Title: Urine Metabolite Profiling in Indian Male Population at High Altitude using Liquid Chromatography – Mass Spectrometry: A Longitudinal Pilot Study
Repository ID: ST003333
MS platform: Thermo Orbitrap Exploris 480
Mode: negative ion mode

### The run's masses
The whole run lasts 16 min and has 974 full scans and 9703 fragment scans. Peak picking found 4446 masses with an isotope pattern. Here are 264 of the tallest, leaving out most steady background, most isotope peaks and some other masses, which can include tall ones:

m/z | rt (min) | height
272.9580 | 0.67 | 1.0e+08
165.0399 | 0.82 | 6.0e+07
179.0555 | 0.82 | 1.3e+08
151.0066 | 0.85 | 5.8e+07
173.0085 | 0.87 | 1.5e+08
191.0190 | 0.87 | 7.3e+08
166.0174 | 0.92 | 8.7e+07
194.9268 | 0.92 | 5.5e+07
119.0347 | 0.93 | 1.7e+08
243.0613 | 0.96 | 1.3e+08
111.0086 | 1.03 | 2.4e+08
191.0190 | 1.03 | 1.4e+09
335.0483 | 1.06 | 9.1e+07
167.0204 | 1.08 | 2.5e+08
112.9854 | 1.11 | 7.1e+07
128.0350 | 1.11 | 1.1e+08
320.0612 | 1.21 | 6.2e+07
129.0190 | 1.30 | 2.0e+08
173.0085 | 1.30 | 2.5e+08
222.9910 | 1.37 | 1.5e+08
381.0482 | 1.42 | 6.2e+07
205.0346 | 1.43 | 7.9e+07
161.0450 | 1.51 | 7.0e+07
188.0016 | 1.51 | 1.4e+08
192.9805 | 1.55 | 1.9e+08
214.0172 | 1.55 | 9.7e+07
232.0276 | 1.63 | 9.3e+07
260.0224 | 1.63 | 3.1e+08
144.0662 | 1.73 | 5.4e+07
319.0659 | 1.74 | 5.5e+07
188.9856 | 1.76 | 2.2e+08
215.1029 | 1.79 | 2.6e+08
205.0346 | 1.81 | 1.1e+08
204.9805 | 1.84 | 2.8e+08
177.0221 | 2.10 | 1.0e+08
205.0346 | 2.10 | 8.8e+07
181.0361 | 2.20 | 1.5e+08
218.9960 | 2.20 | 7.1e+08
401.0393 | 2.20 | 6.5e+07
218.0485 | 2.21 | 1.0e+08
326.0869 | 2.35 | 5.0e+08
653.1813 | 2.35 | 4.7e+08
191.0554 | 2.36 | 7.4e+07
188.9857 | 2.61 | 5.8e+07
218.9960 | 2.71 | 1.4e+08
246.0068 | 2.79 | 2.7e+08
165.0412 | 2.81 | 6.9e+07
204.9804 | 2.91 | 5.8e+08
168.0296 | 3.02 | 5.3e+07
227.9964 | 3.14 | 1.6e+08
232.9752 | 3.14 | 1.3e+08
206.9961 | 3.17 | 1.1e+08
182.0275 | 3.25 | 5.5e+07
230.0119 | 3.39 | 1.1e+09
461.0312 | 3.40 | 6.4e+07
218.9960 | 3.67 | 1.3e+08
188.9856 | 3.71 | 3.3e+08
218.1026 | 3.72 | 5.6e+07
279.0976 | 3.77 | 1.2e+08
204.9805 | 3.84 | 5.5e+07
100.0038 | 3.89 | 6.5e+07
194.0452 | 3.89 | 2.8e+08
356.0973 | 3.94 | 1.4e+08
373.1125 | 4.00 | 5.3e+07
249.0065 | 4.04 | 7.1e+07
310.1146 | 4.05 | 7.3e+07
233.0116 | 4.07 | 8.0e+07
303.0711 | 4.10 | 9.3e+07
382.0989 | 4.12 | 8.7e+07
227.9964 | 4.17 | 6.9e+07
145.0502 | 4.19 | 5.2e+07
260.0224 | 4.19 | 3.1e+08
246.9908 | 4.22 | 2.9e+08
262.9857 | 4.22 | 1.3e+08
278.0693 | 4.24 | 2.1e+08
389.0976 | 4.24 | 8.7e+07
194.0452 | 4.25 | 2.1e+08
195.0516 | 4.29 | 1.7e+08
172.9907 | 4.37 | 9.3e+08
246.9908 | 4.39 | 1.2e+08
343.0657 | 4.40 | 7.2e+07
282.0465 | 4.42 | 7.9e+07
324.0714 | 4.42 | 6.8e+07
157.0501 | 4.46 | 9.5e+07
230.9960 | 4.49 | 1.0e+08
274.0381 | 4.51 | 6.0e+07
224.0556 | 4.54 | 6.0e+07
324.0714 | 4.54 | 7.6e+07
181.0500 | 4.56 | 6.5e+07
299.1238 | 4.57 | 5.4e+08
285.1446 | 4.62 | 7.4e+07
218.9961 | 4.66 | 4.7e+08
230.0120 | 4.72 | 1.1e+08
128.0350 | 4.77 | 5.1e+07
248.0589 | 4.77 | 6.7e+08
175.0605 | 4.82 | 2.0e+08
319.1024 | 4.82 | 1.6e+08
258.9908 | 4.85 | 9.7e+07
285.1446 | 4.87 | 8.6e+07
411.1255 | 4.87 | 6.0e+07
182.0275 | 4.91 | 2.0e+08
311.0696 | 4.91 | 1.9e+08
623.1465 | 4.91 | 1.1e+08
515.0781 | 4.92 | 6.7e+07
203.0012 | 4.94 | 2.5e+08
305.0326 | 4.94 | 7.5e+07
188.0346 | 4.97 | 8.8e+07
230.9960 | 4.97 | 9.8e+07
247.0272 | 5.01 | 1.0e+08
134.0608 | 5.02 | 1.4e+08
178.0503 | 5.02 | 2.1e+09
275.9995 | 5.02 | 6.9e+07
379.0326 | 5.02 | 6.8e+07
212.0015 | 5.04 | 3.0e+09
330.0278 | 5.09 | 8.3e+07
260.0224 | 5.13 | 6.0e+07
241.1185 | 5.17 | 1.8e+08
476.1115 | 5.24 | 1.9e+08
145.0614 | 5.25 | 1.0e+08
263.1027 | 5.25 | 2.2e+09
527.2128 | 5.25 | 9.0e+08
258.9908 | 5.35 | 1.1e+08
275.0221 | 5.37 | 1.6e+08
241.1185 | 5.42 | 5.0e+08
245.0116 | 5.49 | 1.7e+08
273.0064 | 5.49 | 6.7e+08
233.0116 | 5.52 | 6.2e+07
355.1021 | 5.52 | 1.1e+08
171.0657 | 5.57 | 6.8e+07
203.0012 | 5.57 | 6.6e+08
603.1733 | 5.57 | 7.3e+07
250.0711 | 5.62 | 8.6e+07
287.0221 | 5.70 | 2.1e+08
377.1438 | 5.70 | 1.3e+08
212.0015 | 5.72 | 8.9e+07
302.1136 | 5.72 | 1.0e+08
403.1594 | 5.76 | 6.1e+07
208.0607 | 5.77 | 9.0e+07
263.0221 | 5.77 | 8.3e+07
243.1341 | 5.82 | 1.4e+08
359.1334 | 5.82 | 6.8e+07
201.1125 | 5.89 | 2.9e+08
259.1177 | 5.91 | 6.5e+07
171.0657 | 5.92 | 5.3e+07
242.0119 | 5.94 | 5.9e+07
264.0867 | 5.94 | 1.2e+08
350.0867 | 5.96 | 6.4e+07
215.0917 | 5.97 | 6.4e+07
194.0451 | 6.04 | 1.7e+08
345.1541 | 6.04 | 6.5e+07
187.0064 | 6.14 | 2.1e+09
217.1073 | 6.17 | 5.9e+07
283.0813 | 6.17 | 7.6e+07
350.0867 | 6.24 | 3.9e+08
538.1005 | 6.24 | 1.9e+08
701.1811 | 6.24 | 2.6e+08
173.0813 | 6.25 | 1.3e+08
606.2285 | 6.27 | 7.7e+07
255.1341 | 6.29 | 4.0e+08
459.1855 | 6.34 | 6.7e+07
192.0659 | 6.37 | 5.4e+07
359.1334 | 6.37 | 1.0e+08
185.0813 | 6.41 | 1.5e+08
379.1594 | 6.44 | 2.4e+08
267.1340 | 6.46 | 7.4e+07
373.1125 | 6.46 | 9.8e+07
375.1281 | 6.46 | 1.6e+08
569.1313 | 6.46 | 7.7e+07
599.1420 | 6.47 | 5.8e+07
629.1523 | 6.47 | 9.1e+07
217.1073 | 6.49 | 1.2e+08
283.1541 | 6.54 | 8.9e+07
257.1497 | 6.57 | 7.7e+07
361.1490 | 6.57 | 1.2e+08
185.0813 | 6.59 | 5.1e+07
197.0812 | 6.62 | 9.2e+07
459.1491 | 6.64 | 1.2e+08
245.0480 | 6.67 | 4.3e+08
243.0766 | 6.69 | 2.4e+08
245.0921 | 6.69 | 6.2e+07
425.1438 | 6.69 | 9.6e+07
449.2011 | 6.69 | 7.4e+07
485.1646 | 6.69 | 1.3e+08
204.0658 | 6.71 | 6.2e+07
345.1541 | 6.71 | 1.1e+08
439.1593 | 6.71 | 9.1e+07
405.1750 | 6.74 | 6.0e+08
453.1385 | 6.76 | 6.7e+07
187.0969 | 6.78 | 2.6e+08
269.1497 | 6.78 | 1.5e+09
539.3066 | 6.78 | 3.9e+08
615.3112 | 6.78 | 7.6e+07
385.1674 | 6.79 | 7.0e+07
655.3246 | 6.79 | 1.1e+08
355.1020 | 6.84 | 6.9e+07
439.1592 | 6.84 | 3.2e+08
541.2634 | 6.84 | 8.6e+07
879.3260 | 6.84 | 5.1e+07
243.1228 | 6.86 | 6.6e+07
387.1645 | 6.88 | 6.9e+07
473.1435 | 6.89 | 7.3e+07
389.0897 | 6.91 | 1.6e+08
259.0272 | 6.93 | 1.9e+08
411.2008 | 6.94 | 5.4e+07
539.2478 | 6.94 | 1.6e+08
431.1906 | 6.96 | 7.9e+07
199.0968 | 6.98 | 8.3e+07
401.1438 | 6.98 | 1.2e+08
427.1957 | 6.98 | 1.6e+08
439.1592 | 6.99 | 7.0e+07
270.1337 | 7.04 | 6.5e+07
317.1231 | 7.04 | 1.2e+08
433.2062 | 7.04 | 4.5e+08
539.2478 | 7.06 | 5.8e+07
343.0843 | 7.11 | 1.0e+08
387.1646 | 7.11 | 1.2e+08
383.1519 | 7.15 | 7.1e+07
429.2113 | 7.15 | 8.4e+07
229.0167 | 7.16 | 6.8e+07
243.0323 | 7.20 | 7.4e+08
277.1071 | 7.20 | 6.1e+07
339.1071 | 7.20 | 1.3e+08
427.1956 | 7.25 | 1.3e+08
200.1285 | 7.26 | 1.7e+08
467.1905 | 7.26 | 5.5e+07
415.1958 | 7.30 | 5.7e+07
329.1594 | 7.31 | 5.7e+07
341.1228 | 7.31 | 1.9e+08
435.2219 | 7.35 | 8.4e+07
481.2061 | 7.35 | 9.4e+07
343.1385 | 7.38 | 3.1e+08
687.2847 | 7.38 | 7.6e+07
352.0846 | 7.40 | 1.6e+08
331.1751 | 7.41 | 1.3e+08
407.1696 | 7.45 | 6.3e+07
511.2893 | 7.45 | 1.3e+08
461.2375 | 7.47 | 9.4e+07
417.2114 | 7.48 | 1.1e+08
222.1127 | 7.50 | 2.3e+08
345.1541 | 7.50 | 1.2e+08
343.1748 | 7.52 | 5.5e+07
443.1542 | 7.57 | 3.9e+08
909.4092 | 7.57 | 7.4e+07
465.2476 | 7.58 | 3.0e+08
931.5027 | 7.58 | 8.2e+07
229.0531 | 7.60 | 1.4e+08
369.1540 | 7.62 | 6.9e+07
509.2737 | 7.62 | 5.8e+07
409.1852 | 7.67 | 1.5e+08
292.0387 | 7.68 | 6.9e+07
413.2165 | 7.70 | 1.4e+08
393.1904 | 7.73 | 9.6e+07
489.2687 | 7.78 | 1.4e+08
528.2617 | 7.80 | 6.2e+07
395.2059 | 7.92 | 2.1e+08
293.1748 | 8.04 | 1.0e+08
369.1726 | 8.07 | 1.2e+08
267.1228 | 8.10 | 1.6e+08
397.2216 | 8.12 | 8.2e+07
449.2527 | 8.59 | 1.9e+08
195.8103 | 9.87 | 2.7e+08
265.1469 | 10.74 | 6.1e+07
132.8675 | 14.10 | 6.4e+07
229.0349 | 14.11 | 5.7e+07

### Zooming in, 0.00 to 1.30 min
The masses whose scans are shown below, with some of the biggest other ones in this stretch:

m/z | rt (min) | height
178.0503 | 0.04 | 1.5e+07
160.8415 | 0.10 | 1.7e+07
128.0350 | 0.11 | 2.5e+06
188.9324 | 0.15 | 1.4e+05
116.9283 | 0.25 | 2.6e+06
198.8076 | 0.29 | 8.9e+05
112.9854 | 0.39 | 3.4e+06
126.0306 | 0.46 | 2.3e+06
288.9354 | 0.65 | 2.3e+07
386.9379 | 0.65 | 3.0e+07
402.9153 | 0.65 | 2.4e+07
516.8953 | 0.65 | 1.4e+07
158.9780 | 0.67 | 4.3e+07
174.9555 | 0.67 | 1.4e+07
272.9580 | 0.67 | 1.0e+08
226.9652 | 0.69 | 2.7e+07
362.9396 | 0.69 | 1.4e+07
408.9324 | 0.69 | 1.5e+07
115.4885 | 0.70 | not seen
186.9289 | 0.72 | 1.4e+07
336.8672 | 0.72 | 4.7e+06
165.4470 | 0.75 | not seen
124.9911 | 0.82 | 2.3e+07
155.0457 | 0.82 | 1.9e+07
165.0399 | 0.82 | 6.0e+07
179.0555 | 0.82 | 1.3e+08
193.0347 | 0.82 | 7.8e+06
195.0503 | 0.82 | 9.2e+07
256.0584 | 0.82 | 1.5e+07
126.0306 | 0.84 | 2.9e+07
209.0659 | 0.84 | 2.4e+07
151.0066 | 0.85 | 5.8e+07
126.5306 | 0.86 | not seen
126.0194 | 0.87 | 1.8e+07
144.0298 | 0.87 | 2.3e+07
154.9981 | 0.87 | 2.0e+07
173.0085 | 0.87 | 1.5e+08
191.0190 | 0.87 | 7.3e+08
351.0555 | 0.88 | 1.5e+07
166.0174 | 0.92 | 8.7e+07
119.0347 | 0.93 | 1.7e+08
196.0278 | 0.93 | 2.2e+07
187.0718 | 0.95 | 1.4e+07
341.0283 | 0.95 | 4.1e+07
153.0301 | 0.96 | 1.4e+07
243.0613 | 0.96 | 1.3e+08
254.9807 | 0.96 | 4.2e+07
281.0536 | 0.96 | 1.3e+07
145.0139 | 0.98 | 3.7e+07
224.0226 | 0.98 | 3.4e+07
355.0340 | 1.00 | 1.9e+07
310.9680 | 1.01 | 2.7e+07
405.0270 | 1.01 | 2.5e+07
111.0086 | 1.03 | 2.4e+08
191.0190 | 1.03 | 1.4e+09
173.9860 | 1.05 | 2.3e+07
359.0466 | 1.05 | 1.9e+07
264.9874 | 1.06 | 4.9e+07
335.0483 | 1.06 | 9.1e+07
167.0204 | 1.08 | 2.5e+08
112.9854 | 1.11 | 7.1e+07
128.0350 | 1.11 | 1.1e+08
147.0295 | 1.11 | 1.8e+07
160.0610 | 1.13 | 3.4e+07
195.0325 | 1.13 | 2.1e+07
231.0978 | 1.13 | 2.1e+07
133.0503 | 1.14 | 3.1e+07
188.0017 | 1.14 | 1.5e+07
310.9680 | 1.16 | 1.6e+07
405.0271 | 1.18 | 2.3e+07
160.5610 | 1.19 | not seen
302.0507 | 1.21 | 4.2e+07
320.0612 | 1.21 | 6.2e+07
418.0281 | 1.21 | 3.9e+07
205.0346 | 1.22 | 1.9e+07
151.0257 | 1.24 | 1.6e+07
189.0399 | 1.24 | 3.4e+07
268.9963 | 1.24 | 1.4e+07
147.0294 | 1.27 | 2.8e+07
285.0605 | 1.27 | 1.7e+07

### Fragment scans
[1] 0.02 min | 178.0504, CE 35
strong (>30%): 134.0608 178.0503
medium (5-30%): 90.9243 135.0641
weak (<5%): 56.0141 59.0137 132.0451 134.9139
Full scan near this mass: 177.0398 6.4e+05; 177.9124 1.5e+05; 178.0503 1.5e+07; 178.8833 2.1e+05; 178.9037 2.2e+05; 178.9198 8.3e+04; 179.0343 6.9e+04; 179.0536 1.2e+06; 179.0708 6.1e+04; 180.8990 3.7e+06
Composition C9H8NO3-; not identified further. Confidence 1.00.
Annotated peaks: 178.0503 C9H8NO3- (precursor) | 134.0608 C8H8NO- (loss of CO2) | 132.0451 C8H6NO- (loss of CH2O2) | 56.0141 C2H2NO- (loss of C7H6O2)

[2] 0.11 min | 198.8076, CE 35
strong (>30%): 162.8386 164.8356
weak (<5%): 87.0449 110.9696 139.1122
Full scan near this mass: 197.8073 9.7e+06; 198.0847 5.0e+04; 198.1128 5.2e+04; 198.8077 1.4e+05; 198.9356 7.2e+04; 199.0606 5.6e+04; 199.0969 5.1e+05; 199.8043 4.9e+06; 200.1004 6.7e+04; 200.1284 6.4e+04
Likely inorganic or metal-containing ion. Confidence 0.80. The spectrum may be mixed.

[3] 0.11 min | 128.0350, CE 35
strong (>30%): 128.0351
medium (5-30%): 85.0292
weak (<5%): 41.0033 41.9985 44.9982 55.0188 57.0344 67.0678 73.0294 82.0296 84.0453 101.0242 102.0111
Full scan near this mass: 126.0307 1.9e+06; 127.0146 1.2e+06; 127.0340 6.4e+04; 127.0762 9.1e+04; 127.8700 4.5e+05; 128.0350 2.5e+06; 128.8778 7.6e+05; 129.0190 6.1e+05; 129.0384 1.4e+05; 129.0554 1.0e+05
Composition C5H6NO3-; not identified further. Confidence 1.00.
Annotated peaks: 128.0351 C5H6NO3- (precursor) | 101.0242 C4H5O3- (loss of HCN) | 85.0292 C4H5O2- (loss of HNCO) | 84.0453 C4H6NO- (loss of CO2) | 82.0296 C4H4NO- (loss of CH2O2) | 73.0294 C3H5O2- (loss of C2HNO) | 57.0344 C3H5O- (loss of C2HNO2) | 55.0188 C3H3O- (loss of C2H3NO2) | 44.9982 CHO2- (loss of C4H5NO) | 41.9985 CNO- (loss of C4H6O2) | 41.0033 C2HO- (loss of C3H5NO2)

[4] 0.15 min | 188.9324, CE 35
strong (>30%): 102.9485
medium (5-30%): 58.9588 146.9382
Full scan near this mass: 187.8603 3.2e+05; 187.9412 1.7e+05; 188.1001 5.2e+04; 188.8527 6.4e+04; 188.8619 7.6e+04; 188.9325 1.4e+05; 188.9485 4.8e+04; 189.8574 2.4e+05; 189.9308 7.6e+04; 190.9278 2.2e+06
Likely inorganic or metal-containing ion. Confidence 0.65. The spectrum may be mixed.

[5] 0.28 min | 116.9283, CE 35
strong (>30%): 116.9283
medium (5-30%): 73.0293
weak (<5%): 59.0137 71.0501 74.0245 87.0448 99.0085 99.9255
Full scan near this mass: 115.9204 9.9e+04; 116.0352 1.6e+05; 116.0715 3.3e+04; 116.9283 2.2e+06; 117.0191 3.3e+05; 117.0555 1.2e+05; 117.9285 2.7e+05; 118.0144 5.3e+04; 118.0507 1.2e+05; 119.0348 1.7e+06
No formula scored well. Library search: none.

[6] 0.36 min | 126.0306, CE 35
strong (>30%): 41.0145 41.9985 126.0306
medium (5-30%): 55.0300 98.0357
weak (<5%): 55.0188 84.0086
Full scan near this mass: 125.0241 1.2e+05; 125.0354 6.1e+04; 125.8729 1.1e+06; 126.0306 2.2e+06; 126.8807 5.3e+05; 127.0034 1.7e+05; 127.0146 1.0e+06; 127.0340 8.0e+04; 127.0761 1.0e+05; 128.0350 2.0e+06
Ion C4H4N3O2-, likely [M-H]- of C4H5N3O2; structure open. Confidence 0.99.
Annotated peaks: 126.0306 C4H4N3O2- (precursor) | 98.0357 C3H4N3O- (loss of CO) | 55.0300 C2H3N2- (loss of C2HNO2) | 55.0188 C3H3O- (loss of CHN3O) | 41.9985 CNO- (loss of C3H4N2O)
Chance of each structure for C4H5N3O2 [M-H]-: 2-amino-1-methylimidazole-4,5-dione, CN1C(=N)NC(=O)C1=O (0.12) | 2-amino-1,4-dihydropyrimidine-5,6-dione, NC1=NCC(=O)C(=O)N1 (0.03) | none of these (0.85)

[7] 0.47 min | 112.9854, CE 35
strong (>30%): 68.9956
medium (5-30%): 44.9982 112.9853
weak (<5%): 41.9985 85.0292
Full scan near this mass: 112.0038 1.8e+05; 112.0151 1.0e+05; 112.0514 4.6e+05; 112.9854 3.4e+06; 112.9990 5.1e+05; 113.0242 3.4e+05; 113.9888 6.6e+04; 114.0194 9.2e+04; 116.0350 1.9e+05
Tentatively Trifluoroacetic acid, O=C(O)C(F)(F)F or a related isomer (C2HF3O2, [M-H]-). Confidence 0.52.
Annotated peaks: 112.9853 C2F3O2- (precursor) | 68.9956 CF3- (loss of CO2)
Chance of each structure for C2HF3O2 [M-H]-: Trifluoroacetic acid, O=C(O)C(F)(F)F (0.49) | none of these (0.51)

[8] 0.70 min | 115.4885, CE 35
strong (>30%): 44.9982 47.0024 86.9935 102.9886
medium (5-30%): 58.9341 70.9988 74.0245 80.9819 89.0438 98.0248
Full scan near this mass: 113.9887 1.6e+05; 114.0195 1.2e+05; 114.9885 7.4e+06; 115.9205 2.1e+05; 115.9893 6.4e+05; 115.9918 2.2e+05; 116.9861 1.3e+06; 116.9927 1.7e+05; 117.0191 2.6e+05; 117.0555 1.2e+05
No formula scored well. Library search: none.

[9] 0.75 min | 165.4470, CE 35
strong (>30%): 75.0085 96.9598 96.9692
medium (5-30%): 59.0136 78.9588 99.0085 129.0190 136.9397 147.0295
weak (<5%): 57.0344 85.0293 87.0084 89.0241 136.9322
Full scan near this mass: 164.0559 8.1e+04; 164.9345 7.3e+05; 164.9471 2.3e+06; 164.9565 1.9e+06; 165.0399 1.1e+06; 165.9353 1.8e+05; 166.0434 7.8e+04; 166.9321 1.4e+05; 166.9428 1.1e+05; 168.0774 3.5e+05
No formula scored well. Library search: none.

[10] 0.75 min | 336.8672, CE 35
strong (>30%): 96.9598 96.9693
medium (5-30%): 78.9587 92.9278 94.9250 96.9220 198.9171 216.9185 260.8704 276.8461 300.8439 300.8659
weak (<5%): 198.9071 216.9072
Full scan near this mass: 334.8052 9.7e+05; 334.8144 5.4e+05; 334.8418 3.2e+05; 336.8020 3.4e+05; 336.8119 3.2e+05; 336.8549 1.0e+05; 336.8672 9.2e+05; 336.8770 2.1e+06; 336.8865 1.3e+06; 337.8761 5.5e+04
Likely inorganic or metal-containing ion. Confidence 0.65. The spectrum may be mixed.

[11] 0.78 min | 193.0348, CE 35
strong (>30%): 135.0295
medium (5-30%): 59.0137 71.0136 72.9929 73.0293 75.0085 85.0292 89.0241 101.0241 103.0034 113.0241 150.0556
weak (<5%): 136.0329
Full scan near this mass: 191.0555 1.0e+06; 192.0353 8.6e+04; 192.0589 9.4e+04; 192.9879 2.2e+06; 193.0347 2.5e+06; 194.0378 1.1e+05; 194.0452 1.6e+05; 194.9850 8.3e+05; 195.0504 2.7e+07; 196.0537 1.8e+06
Composition C6H9O7-; not identified further. Confidence 1.00.
Annotated peaks: 135.0295 C4H7O5- (loss of C2H2O2) | 113.0241 C5H5O3- (loss of CH4O4) | 103.0034 C3H3O4- (loss of C3H6O3) | 101.0241 C4H5O3- (loss of C2H4O4) | 89.0241 C3H5O3- (loss of C3H4O4) | 85.0292 C4H5O2- (loss of C2H4O5) | 75.0085 C2H3O3- (loss of C4H6O4) | 73.0293 C3H5O2- (loss of C3H4O5) | 72.9929 C2HO3- (loss of C4H8O4) | 71.0136 C3H3O2- (loss of C3H6O5) | 59.0137 C2H3O2- (loss of C4H6O5)

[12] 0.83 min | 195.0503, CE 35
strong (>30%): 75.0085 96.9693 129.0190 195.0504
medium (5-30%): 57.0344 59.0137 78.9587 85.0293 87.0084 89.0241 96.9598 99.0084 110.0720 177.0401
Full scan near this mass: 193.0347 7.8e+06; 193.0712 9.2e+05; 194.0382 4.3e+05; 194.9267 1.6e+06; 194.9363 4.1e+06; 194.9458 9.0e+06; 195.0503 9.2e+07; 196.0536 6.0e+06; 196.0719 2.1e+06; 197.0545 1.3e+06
Composition C6H11O7-; not identified further. Confidence 1.00.
Annotated peaks: 195.0504 C6H11O7- (precursor) | 177.0401 C6H9O6- (loss of H2O) | 129.0190 C5H5O4- | 99.0084 C4H3O3- | 89.0241 C3H5O3- (loss of C3H6O4) | 87.0084 C3H3O3- (loss of C3H8O4) | 85.0293 C4H5O2- (loss of C2H6O5) | 75.0085 C2H3O3- (loss of C4H8O4) | 59.0137 C2H3O2- (loss of C4H8O5) | 57.0344 C3H5O- (loss of C3H6O6)

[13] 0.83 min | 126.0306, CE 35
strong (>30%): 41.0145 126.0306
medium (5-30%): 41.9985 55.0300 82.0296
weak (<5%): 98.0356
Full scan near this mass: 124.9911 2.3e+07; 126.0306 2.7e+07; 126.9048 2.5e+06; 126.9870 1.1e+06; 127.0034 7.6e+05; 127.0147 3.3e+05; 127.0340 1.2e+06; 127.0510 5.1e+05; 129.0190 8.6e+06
Ion C4H4N3O2-, likely [M-H]- of C4H5N3O2; structure open. Confidence 0.96.
Annotated peaks: 126.0306 C4H4N3O2- (precursor) | 98.0356 C3H4N3O- (loss of CO) | 55.0300 C2H3N2- (loss of C2HNO2) | 41.9985 CNO- (loss of C3H4N2O)
Chance of each structure for C4H5N3O2 [M-H]-: 6-Azathymine, Cc1n[nH]c(=O)[nH]c1=O (0.12) | 2-amino-1-methylimidazole-4,5-dione, CN1C(=N)NC(=O)C1=O (0.09) | 5-imino-1-methylimidazolidine-2,4-dione, CN1C(=N)C(=O)NC1=O (0.04) | none of these (0.75)

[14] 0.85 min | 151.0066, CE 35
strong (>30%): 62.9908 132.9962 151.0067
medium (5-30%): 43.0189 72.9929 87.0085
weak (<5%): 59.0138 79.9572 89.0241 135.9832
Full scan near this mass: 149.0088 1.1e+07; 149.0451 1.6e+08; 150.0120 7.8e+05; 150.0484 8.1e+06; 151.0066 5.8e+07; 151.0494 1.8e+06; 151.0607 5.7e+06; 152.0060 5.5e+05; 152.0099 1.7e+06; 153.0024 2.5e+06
Ion C4H7O4S-, likely [M-H]- of C4H8O4S; structure open. Confidence 0.99.
Annotated peaks: 151.0067 C4H7O4S- (precursor) | 132.9962 C4H5O3S- (loss of H2O) | 87.0085 C3H3O3- (loss of CH4OS) | 72.9929 C2HO3- (loss of C2H6OS) | 62.9908 CH3OS- (loss of C3H4O3) | 43.0189 C2H3O- (loss of C2H4O3S)
Chance of each structure for C4H8O4S [M-H]-: 2-hydroxy-3-methylsulfinylpropanoic acid, C[S+]([O-])CC(O)C(=O)O (in silico) (0.20) | 3-Hydroxy-3-(methyl-sulphinyl)-propanoic acid, C[S+]([O-])C(O)CC(=O)O (0.05) | none of these (0.75)

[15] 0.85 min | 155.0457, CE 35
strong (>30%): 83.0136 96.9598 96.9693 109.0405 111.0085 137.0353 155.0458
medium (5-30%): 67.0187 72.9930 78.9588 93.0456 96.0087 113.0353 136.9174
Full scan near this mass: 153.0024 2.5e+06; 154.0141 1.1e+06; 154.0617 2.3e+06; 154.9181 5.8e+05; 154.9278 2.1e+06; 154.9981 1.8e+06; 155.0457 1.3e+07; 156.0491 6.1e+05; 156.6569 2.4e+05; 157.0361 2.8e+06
Composition C6H7N2O3-; not identified further. Confidence 0.99.
Annotated peaks: 155.0458 C6H7N2O3- (precursor) | 137.0353 C6H5N2O2- (loss of H2O) | 113.0353 C4H5N2O2- (loss of C2H2O) | 111.0085 C5H3O3- (loss of CH4N2) | 109.0405 C5H5N2O- (loss of CH2O2) | 96.0087 C4H2NO2- (loss of C2H5NO) | 93.0456 C5H5N2- (loss of CH2O3) | 83.0136 C4H3O2- (loss of C2H4N2O) | 72.9930 C2HO3- (loss of C4H6N2) | 67.0187 C4H3O- (loss of C2H4N2O2)

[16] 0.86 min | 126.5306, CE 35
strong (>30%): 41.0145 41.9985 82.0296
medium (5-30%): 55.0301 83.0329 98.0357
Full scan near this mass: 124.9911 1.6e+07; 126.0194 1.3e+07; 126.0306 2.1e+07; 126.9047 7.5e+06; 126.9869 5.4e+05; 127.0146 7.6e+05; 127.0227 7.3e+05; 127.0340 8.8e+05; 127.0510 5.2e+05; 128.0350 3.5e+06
No formula scored well. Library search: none.

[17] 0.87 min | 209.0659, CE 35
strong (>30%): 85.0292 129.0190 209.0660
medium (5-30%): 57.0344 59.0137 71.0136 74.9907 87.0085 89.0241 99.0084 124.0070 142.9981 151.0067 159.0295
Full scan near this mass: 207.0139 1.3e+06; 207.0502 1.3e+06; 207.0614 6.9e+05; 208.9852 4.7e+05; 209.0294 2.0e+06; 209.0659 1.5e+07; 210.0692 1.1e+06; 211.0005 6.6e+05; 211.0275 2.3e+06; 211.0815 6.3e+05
Composition C7H13O7-; not identified further. Confidence 1.00.
Annotated peaks: 209.0660 C7H13O7- (precursor) | 159.0295 C6H7O5- | 142.9981 C5H3O5- | 129.0190 C5H5O4- | 99.0084 C4H3O3- | 89.0241 C3H5O3- (loss of C4H8O4) | 87.0085 C3H3O3- (loss of C4H10O4) | 85.0292 C4H5O2- (loss of C3H8O5) | 71.0136 C3H3O2- (loss of C4H10O5) | 59.0137 C2H3O2- (loss of C5H10O5) | 57.0344 C3H5O- (loss of C4H8O6)

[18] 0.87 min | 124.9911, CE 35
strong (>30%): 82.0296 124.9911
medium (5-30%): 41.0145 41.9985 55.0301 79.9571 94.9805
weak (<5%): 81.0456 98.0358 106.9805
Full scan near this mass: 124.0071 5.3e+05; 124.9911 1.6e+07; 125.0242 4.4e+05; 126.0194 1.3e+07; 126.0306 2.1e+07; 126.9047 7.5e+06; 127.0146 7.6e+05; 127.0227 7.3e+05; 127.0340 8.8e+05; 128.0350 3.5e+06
Best ion formula, uncertain: C2H5O4S-. The call may need more than this one scan.

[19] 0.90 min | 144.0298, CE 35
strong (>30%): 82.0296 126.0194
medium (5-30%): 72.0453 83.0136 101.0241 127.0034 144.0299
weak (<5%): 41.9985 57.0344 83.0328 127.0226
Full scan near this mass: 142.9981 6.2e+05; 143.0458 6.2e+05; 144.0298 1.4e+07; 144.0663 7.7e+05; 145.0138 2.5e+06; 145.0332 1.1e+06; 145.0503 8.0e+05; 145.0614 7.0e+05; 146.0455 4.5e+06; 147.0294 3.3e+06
Ion C5H6NO4-, likely [M-H]- of C5H7NO4; structure open. Confidence 0.96.
Annotated peaks: 144.0299 C5H6NO4- (precursor) | 127.0034 C5H3O4- (loss of NH3) | 126.0194 C5H4NO3- (loss of H2O) | 101.0241 C4H5O3- (loss of HNCO) | 83.0136 C4H3O2- (loss of CH3NO2) | 82.0296 C4H4NO- (loss of CH2O3) | 72.0453 C3H6NO- (loss of C2O3) | 57.0344 C3H5O- (loss of C2HNO3) | 41.9985 CNO- (loss of C4H6O3)
Chance of each structure for C5H7NO4 [M-H]-: alpha-Ketoglutaramate, NC(=O)CCC(=O)C(=O)O (0.12) | 4-hydroxy-5-oxopyrrolidine-2-carboxylic acid, O=C1NC(C(=O)O)CC1O (0.10) | none of these (0.78)

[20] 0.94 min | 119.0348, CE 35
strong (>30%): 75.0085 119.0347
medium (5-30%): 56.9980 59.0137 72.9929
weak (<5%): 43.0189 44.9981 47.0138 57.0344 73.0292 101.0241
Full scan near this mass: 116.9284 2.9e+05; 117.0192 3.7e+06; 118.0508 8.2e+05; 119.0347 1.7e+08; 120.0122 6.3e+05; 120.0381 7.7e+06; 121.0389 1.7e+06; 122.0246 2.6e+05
Composition C4H7O4-; not identified further. Confidence 1.00.
Annotated peaks: 119.0347 C4H7O4- (precursor) | 75.0085 C2H3O3- (loss of C2H4O) | 73.0292 C3H5O2- (loss of CH2O2) | 72.9929 C2HO3- (loss of C2H6O) | 59.0137 C2H3O2- (loss of C2H4O2) | 56.9980 C2HO2- (loss of C2H6O2) | 47.0138 CH3O2- (loss of C3H4O2) | 44.9981 CHO2- (loss of C3H6O2) | 43.0189 C2H3O- (loss of C2H4O3)

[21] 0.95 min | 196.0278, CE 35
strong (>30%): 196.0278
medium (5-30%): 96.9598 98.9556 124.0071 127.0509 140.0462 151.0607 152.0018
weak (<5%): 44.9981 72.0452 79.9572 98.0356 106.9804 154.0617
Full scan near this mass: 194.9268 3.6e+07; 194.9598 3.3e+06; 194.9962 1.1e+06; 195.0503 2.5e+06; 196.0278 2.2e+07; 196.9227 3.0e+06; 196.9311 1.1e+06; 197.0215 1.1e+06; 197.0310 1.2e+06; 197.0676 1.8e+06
Ion C5H10NO5S-, likely [M-H]- of C5H11NO5S; structure open. Confidence 1.00. Class: Organic sulfonic acids and derivatives.
Annotated peaks: 196.0278 C5H10NO5S- (precursor) | 152.0018 C3H6NO4S- (loss of C2H4O) | 124.0071 C2H6NO3S- (loss of C3H4O2) | 106.9804 C2H3O3S- (loss of C3H7NO2) | 96.9598 HO4S- (loss of C5H9NO) | 72.0452 C3H6NO- (loss of C2H4O4S) | 44.9981 CHO2- (loss of C4H9NO3S)
Chance of each structure for C5H11NO5S [M-H]-: 2-(2-hydroxypropanoylamino)ethanesulfonic acid, CC(O)C(=O)NCCS(=O)(=O)O (in silico) (0.16) | none of these (0.84)

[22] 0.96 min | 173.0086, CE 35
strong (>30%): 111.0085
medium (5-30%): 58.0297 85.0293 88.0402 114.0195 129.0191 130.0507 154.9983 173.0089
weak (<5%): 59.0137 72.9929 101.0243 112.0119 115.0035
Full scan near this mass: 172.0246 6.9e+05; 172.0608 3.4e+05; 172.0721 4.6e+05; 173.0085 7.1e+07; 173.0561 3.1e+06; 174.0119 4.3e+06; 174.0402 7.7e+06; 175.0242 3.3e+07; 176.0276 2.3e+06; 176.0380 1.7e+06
Composition C6H5O6-; not identified further. Confidence 1.00.
Annotated peaks: 173.0089 C6H5O6- (precursor) | 129.0191 C5H5O4- (loss of CO2) | 115.0035 C4H3O4- (loss of C2H2O2) | 111.0085 C5H3O3- (loss of CH2O3) | 101.0243 C4H5O3- (loss of C2O3) | 85.0293 C4H5O2- (loss of C2O4) | 72.9929 C2HO3- (loss of C4H4O3)

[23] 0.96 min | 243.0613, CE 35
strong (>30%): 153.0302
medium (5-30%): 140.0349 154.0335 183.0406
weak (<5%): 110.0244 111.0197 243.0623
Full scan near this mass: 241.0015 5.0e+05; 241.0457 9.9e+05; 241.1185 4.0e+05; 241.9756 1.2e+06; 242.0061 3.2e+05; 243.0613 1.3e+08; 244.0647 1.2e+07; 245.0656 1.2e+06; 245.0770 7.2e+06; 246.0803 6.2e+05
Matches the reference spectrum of Pseudouridine. Formula C9H12N2O6, ion [M-H]-, structure O=c1[nH]cc(C2OC(CO)C(O)C2O)c(=O)[nH]1.
Annotated peaks: 243.0623 C9H11N2O6- (precursor) | 183.0406 C7H7N2O4- (loss of C2H4O2) | 153.0302 C6H5N2O3- (loss of C3H6O3) | 140.0349 C6H6NO3- (loss of C3H5NO3) | 111.0197 C4H3N2O2- from *c1c[nH]c(=O)[nH]c1=O | 110.0244 C5H4NO2- (loss of C4H7NO4)

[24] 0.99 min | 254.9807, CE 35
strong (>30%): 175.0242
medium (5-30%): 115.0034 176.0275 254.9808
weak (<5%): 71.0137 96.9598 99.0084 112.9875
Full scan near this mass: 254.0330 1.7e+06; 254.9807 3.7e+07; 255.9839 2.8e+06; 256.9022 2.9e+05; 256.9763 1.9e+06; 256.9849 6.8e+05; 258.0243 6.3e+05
Ion C6H7O9S-, likely [M-H]- of C6H8O9S; structure open. Confidence 0.99.
Annotated peaks: 254.9808 C6H7O9S- (precursor) | 175.0242 C6H7O6- (loss of SO3) | 115.0034 C4H3O4- (loss of C2H4O5S)
Chance of each structure for C6H8O9S [M-H]-: ascorbic acid 2-sulfate, O=C1OC(C(O)CO)C(O)=C1OS(=O)(=O)O (0.26) | Ascorbic acid 3-sulfate, O=C1OC(C(O)CO)C(OS(=O)(=O)O)=C1O (0.08) | none of these (0.66)

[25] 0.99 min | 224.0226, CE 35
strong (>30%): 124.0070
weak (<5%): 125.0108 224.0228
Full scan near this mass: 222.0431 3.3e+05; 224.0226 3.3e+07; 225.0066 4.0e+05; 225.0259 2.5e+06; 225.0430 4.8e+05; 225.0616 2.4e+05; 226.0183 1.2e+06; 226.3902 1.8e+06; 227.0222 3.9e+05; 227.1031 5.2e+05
Ion C6H10NO6S-, likely [M-H]- of C6H11NO6S; structure open. Confidence 1.00.
Annotated peaks: 224.0228 C6H10NO6S- (precursor) | 124.0070 C2H6NO3S- (loss of C4H4O3)
Chance of each structure for C6H11NO6S [M-H]-: succinoyltaurine, O=C(O)CCC(=O)NCCS(=O)(=O)O (0.49) | none of these (0.51)

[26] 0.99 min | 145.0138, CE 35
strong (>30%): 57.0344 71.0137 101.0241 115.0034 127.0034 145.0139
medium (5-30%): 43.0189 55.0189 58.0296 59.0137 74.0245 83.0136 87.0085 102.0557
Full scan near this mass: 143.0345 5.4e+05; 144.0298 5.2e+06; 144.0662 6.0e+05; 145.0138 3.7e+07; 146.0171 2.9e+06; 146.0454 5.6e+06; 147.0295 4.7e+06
Ion C5H5O5-, likely [M-H]- of C5H6O5; structure open. Confidence 0.97.
Annotated peaks: 145.0139 C5H5O5- (precursor) | 127.0034 C5H3O4- (loss of H2O) | 115.0034 C4H3O4- (loss of CH2O) | 101.0241 C4H5O3- (loss of CO2) | 87.0085 C3H3O3- (loss of C2H2O2) | 83.0136 C4H3O2- (loss of CH2O3) | 71.0137 C3H3O2- (loss of C2H2O3) | 59.0137 C2H3O2- (loss of C3H2O3) | 57.0344 C3H5O- (loss of C2O4) | 55.0189 C3H3O- (loss of C2H2O4) | 43.0189 C2H3O- (loss of C3H2O4)
Chance of each structure for C5H6O5 [M-H]-: 3-hydroxy-3-(hydroxymethyl)oxolane-2,5-dione, O=C1CC(O)(CO)C(=O)O1 (0.08) | 3,4-dihydroxy-5-oxooxolane-2-carbaldehyde, O=CC1OC(=O)C(O)C1O (0.07) | 2,5-dihydroxy-3,4-dioxopentanal, O=CC(O)C(=O)C(=O)CO (0.06) | none of these (0.79)

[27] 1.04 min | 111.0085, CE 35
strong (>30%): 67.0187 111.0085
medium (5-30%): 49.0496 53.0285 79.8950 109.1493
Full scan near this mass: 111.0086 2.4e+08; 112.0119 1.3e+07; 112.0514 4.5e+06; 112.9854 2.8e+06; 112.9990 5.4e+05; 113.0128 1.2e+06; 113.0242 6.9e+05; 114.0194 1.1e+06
Ion C5H3O3-, likely [M-H]- of C5H4O3; structure open. Confidence 0.95.
Annotated peaks: 111.0085 C5H3O3- (precursor) | 67.0187 C4H3O- (loss of CO2)
Chance of each structure for C5H4O3 [M-H]-: 3-Furoic acid, O=C(O)c1ccoc1 (0.18) | 5-oxo-2H-furan-3-carbaldehyde, O=CC1=CC(=O)OC1 (0.03) | none of these (0.79)

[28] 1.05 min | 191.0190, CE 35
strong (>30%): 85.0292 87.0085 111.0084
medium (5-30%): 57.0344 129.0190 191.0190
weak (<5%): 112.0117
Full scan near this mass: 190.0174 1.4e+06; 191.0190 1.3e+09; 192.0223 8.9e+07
Citric acid, C6H8O7, [M-H]-, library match (level 2). SMILES O=C(O)CC(O)(CC(=O)O)C(=O)O.
Annotated peaks: 191.0190 C6H7O7- (precursor) | 129.0190 C5H5O4- (loss of CH2O3) | 111.0084 C5H3O3- (loss of CH4O4) | 87.0085 C3H3O3- (loss of C3H4O4) | 85.0292 C4H5O2- (loss of C2H2O5) | 57.0344 C3H5O- (loss of C3H2O6)

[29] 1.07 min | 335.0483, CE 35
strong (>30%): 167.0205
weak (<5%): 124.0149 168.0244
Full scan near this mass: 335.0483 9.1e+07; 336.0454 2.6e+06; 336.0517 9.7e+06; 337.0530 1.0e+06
Composition C10H7N8O6-; not identified further. Confidence 0.97.
Annotated peaks: 167.0205 C5H3N4O3- (loss of C5H4N4O3)

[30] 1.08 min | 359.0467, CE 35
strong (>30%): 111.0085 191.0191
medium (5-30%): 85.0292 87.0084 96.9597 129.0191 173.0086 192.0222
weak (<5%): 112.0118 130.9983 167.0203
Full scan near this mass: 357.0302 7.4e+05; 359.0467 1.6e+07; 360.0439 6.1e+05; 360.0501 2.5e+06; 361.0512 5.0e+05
Low-mass fragments fit 129.0191 C5H5O4-, 111.0085 C5H3O3-, 87.0084 C3H3O3-, 85.0292 C4H5O2-. No formula scored well. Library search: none.

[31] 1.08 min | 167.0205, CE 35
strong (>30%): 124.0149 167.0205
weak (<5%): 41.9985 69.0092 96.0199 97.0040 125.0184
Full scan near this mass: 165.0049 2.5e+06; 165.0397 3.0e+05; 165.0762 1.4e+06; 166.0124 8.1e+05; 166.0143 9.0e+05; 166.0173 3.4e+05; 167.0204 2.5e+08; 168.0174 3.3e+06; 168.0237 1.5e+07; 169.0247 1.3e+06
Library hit: Uric acid; C5H4N4O3; [M-H]-; Oc1nc(O)c2nc(O)[nH]c2n1.
Annotated peaks: 167.0205 C5H3N4O3- (precursor) | 124.0149 C4H2N3O2- (loss of HNCO) | 97.0040 C3HN2O2- (loss of C2H2N2O) | 96.0199 C3H2N3O- (loss of C2HNO2) | 69.0092 C2HN2O- (loss of C3H2N2O2) | 41.9985 CNO- (loss of C4H3N3O2)

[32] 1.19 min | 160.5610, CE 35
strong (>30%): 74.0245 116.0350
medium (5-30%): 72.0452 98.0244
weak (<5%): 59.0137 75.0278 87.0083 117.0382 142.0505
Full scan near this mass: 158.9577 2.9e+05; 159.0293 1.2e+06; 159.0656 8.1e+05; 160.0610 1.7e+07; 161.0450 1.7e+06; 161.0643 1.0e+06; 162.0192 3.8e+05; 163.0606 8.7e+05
No formula scored well. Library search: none.

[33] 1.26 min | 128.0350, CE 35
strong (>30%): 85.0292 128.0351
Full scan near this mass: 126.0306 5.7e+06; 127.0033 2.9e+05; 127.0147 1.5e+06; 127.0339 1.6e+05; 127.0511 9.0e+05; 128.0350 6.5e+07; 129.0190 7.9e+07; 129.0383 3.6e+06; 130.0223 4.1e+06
Composition C5H6NO3-; not identified further. A better scan would help confirm this. Confidence 0.98.
Annotated peaks: 128.0351 C5H6NO3- (precursor) | 85.0292 C4H5O2- (loss of HNCO)

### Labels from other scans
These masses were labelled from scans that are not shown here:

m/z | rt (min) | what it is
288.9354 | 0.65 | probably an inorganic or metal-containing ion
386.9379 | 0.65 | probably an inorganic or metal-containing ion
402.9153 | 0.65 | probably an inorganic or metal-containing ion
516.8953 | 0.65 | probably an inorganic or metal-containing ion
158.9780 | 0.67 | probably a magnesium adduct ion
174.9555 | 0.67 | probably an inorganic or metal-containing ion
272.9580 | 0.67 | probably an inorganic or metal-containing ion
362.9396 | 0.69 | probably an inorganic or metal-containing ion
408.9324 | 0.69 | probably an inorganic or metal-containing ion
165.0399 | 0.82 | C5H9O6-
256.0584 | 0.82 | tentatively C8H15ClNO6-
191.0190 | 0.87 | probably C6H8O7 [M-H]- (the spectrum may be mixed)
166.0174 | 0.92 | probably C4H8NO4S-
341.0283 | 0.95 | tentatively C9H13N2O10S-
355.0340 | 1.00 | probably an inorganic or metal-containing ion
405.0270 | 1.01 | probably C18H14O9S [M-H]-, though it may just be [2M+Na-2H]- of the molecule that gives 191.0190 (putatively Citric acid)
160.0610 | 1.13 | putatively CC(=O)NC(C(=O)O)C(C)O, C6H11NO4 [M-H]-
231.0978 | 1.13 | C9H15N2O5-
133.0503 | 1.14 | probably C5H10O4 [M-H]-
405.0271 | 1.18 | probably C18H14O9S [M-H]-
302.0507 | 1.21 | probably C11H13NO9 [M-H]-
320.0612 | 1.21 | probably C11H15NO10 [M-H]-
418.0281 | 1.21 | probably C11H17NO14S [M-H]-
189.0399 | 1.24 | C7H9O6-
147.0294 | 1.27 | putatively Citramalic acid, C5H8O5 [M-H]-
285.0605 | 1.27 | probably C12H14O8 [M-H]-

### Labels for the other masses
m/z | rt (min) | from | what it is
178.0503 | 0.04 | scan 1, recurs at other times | C9H8NO3- (perhaps background, or a peak's tail)
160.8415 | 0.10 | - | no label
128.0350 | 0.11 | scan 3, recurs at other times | C5H6NO3- (perhaps background, or a peak's tail)
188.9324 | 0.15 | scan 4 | probably an inorganic or metal-containing ion
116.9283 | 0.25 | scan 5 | no label
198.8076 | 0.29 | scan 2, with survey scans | probably an isotope peak of 197.8073
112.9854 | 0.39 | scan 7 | tentatively Trifluoroacetic acid or an isomer, C2HF3O2 [M-H]-, usually a lab contaminant
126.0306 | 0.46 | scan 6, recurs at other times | probably C4H5N3O2 [M-H]- (perhaps background, or a peak's tail)
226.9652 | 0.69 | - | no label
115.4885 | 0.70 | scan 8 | no label
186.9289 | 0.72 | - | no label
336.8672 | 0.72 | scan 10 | probably an inorganic or metal-containing ion
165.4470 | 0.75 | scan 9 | no label
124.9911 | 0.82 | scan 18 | tentatively C2H5O4S-
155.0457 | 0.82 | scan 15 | C6H7N2O3-
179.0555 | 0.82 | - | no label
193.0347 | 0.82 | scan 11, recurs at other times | C6H9O7- (perhaps background, or a peak's tail)
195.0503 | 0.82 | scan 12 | C6H11O7-
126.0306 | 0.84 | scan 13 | probably C4H5N3O2 [M-H]-
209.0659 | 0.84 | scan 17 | C7H13O7-
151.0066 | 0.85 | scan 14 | probably C4H8O4S [M-H]-
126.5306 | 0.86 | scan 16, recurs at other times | no label (perhaps background, or a peak's tail)
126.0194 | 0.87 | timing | probably [M-H-H2O]- of the molecule that gives 144.0298 (C5H7NO4)
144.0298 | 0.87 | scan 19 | probably C5H7NO4 [M-H]-
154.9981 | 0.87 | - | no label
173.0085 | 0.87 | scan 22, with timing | probably [M-H-H2O]- of the molecule that gives 191.0190 (C6H8O7)
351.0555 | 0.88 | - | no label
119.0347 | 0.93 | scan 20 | C4H7O4-
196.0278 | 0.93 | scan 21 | probably C5H11NO5S [M-H]-
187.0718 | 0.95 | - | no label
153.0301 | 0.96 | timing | probably an in-source fragment of the molecule that gives 243.0613 (putatively Pseudouridine)
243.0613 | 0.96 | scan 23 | putatively Pseudouridine, C9H12N2O6 [M-H]-
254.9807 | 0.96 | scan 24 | probably C6H8O9S [M-H]-
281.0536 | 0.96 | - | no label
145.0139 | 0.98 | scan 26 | probably C5H6O5 [M-H]-
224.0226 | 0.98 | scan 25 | probably C6H11NO6S [M-H]-
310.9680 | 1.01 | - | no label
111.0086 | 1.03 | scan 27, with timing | C5H3O3-, probably an in-source fragment of the molecule that gives 191.0190 (putatively Citric acid)
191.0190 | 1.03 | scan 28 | putatively Citric acid, C6H8O7 [M-H]-
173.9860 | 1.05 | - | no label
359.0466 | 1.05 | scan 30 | no label
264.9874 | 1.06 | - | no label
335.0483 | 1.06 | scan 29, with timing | probably [2M-H]- of the molecule that gives 167.0204 (putatively Uric acid)
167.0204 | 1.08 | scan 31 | putatively Uric acid, C5H4N4O3 [M-H]-
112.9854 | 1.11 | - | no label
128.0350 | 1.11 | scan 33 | probably C5H6NO3-
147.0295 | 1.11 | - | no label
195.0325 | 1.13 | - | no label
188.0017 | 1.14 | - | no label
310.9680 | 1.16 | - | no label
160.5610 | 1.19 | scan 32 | no label
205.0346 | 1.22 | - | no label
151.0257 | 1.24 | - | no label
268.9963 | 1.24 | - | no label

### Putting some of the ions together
- At 0.87 min, 2 masses probably come from one molecule, C5H7NO4: 144.0298 [M-H]- and 126.0194 [M-H-H2O]-.
- At 0.87 min, 2 masses probably come from one molecule, C6H8O7: 191.0190 [M-H]- and 173.0085 [M-H-H2O]-.
- At 0.96 min, 2 masses probably come from one molecule, putatively Pseudouridine (C9H12N2O6): 243.0613 [M-H]- and 153.0301 fragment.
- At 1.03 min, 2 masses probably come from one molecule, putatively Citric acid (C6H8O7): 191.0190 [M-H]- and 111.0086 fragment.
- At 1.08 min, 2 masses probably come from one molecule, putatively Uric acid (C5H4N4O3): 167.0204 [M-H]- and 335.0483 [2M-H]-.